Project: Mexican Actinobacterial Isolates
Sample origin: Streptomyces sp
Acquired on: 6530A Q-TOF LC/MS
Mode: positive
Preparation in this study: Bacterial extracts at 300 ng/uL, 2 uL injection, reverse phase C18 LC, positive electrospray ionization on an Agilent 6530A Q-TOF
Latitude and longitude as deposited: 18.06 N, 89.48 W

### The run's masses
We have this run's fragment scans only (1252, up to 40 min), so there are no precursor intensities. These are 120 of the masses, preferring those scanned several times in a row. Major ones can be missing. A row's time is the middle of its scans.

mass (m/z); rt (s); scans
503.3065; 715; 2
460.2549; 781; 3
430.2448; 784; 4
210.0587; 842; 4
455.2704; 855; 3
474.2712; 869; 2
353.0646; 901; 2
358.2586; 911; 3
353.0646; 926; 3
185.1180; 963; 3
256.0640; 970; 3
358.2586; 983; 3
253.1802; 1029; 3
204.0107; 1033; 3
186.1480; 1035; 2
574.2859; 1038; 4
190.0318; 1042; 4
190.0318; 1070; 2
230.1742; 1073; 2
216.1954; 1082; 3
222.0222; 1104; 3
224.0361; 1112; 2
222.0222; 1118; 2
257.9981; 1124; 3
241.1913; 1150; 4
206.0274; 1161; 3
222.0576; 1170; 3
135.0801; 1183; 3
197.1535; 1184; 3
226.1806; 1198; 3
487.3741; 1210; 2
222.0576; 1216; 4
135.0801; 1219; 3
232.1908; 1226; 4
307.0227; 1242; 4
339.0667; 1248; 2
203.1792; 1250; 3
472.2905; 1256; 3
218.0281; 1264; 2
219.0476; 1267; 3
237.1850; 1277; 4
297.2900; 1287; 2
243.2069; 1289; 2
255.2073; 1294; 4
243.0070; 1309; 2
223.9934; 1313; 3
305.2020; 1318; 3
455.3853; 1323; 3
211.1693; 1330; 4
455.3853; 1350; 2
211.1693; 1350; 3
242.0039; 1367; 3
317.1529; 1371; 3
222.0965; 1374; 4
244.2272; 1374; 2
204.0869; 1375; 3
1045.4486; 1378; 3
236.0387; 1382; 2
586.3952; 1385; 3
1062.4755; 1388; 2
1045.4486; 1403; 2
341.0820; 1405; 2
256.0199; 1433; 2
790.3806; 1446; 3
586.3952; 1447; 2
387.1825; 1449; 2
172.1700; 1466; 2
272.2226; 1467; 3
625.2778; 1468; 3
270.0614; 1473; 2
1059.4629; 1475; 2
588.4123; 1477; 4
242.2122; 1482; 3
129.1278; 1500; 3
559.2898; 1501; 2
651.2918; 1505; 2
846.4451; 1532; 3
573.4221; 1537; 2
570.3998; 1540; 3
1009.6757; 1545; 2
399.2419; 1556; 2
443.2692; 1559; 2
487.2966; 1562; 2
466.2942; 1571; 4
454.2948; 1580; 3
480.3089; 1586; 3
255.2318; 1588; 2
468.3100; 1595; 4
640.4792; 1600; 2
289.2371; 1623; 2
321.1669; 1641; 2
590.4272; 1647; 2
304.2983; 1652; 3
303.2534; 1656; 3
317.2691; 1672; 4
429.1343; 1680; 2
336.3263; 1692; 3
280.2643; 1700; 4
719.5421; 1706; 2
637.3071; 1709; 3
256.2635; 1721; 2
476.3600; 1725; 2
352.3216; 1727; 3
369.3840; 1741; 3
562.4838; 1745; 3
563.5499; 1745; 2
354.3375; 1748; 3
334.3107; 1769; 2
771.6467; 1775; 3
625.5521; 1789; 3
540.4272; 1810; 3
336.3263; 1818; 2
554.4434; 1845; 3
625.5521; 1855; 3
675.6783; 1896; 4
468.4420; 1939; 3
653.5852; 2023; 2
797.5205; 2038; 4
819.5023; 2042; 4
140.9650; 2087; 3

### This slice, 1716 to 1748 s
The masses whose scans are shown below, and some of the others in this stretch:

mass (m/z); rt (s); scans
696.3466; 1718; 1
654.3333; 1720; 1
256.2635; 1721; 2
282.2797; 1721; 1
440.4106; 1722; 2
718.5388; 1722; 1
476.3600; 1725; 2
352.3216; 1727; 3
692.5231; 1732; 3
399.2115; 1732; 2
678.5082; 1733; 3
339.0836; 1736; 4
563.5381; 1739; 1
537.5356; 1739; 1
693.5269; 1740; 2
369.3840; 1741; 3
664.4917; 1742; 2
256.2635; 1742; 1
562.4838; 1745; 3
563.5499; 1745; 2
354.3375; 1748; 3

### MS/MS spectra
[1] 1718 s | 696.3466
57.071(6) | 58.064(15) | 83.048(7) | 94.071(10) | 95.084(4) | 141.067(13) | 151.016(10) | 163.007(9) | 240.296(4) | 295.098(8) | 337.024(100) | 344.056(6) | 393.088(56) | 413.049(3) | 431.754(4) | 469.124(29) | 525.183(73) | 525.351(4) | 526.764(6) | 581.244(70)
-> Low-mass fragments fit 58.064 C3H8N+, 57.071 C4H9+.

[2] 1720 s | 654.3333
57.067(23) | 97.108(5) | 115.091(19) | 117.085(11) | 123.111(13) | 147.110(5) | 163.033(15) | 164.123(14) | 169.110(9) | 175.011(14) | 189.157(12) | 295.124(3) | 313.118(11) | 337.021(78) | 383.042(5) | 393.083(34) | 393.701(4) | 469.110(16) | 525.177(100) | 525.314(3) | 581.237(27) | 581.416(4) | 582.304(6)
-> [M+NH4]+ of C33H50O8P2; best candidate, uncertain: CC(C)(C)c1ccc(OP2(=O)OCC3(CO2)COP(=O)(Oc2ccc(C(C)(C)C)cc2C(C)(C)C)OC3)c(C(C)(C)C)c1. This scan alone may not settle the call.
Candidates for C33H50O8P2 [M+NH4]+, with the chance of each:
  CC(C)(C)c1ccc(OP2(=O)OCC3(CO2)COP(=O)(Oc2ccc(C(C)(C)C)cc2C(C)(C)C)OC3)c(C(C)(C)C)c1, p=61%
  something else, p=39%

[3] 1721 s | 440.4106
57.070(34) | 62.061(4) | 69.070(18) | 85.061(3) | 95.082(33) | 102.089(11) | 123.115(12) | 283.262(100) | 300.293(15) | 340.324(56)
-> Ion C27H54NO3+, likely [M+H]+ of C27H53NO3; structure open.
Candidates for C27H53NO3 [M+H]+, with the chance of each:
  CCCCCCCCCCCCCCCC(=O)OCCN1C(C)(C)CC(O)CC1(C)C (in silico), p=20%
  something else, p=80%

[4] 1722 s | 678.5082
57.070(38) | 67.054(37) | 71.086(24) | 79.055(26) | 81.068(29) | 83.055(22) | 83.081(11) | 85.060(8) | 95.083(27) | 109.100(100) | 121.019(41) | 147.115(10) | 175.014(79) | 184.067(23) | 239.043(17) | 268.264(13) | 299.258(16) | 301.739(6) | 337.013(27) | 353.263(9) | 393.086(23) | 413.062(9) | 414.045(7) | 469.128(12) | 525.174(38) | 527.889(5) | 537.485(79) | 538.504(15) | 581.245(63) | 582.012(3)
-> PE 31:0, C36H72NO8P, [M+H]+; phosphatidylethanolamine by its class-specific fragments. Only the total of carbons and double bonds is known.

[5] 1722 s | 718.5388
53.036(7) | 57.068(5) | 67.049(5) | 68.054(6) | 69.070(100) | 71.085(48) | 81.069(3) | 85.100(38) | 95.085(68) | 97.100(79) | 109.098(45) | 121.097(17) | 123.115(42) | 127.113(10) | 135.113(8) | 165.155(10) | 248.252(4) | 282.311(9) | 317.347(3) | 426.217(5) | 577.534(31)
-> Ion C39H77NO8P+, likely [M+NH4]+ of C39H73O8P; structure open. Likely class: Glycerophospholipids.

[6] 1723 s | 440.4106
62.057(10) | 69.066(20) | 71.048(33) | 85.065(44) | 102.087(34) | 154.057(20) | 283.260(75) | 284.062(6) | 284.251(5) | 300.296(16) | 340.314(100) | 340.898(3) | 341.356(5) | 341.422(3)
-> Tentative formulas, best first: C27H54NO3+ 0.70. If right, neutral C27H53NO3, [M+H]+.

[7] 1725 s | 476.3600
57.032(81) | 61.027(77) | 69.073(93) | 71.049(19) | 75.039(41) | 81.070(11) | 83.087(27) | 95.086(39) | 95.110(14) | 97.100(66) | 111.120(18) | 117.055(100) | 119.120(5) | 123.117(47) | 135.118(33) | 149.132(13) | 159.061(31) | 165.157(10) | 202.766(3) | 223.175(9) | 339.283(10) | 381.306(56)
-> Low-mass fragments fit 135.118 C10H15+, 97.100 C7H13+, 83.087 C6H11+, 61.027 C2H5O2+, 57.032 C3H5O+.

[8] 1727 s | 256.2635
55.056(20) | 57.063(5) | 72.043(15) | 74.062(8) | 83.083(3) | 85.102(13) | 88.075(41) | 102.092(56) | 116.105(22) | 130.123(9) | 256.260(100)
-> Likely Palmitamide, CCCCCCCCCCCCCCCC(N)=O or a close isomer (C16H33NO, [M+H]+). Likely class: Fatty Acyls.

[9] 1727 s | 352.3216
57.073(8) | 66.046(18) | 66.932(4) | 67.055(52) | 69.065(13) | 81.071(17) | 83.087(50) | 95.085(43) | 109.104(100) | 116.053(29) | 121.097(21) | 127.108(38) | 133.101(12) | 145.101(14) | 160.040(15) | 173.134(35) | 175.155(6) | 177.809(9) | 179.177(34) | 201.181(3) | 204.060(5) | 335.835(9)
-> Ion formula probably C22H42NO2+. This scan alone may not settle the call.

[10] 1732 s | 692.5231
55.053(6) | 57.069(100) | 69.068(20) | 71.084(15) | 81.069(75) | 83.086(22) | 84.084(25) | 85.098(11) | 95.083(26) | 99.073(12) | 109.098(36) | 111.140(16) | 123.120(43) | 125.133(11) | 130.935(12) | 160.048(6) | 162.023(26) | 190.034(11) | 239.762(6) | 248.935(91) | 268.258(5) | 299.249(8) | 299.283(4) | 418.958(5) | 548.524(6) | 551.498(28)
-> The ion is C37H75NO8P+. Likely class: Glycerophospholipids.

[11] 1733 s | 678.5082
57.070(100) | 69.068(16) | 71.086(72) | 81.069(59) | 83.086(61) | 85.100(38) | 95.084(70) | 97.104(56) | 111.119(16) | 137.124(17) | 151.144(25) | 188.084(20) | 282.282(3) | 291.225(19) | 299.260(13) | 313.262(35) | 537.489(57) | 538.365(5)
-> PE 31:0, C36H72NO8P, [M+H]+; phosphatidylethanolamine by its class-specific fragments. Sum composition; the individual chains are not resolved.

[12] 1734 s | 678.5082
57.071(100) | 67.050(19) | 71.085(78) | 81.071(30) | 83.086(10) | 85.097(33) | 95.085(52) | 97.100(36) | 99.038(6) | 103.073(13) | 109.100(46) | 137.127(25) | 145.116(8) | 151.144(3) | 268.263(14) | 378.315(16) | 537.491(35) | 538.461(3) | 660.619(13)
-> phosphatidylethanolamine; PE 31:0; C36H72NO8P; [M+H]+.

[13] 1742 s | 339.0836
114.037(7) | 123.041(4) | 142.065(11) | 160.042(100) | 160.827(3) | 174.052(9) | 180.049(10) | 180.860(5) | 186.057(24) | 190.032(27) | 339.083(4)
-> Likely Pyochelin Methyl Ester, COC(=O)C1CSC(C2CSC(c3ccccc3O)=N2)N1C or a close isomer (C15H18N2O3S2, [M+H]+). This scan alone may not settle the call.
Candidates for C15H18N2O3S2 [M+H]+, with the chance of each:
  Pyochelin Methyl Ester, COC(=O)C1CSC(C2CSC(c3ccccc3O)=N2)N1C, p=24%
  Thiazostatin B, CN1C(C2CSC(c3ccccc3O)=N2)SCC1(C)C(=O)O, p=16%
  something else, p=60%

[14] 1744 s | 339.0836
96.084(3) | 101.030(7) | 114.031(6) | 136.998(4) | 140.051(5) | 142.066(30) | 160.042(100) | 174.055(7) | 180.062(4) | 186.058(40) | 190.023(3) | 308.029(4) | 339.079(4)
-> Tentatively Pyochelin Methyl Ester, COC(=O)C1CSC(C2CSC(c3ccccc3O)=N2)N1C or a related isomer (C15H18N2O3S2, [M+H]+). This scan alone may not settle the call.
Candidates for C15H18N2O3S2 [M+H]+, with the chance of each:
  Thiazostatin B, CN1C(C2CSC(c3ccccc3O)=N2)SCC1(C)C(=O)O, p=19%
  Pyochelin Methyl Ester, COC(=O)C1CSC(C2CSC(c3ccccc3O)=N2)N1C, p=19%
  something else, p=62%

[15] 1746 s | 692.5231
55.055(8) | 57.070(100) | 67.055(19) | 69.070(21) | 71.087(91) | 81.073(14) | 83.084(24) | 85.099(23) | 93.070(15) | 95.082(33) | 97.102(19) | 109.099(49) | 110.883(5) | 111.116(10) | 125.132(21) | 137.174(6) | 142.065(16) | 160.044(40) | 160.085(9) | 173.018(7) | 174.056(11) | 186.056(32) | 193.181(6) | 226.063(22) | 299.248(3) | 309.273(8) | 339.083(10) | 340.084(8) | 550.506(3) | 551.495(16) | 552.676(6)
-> Likely the lipid PE 32:0 (C37H74NO8P, [M+H]+).

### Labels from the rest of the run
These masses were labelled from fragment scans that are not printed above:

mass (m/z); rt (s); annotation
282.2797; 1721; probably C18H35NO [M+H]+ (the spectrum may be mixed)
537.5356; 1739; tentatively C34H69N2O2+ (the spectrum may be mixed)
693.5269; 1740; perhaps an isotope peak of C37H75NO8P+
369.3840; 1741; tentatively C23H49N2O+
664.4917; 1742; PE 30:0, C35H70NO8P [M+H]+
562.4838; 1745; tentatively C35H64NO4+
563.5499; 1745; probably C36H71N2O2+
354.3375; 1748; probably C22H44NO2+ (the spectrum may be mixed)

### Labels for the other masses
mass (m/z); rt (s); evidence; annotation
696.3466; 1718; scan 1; unlabelled
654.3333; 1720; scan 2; tentatively CC(C)(C)c1ccc(OP2(=O)OCC3(CO2)COP(=O)(Oc2ccc(C(C)(C)C)cc2C(C)(C)C)OC3)c(C(C)(C)C)c1, C33H50O8P2 [M+NH4]+, usually a lab contaminant
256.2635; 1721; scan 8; likely Palmitamide or an isomer, C16H33NO [M+H]+, usually a lab contaminant
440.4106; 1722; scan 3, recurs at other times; probably C27H53NO3 [M+H]+ (perhaps background, or a peak's tail)
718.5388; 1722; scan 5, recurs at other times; probably C39H73O8P [M+NH4]+ (perhaps background, or a peak's tail)
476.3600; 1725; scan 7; unlabelled
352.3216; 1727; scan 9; tentatively C22H42NO2+
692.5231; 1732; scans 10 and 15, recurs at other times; likely PE 32:0, C37H74NO8P [M+H]+ (perhaps background, or a peak's tail)
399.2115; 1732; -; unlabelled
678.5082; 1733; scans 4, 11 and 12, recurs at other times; PE 31:0, C36H72NO8P [M+H]+ (perhaps background, or a peak's tail)
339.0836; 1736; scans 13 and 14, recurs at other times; likely Pyochelin Methyl Ester or an isomer, C15H18N2O3S2 [M+H]+ (perhaps background, or a peak's tail)
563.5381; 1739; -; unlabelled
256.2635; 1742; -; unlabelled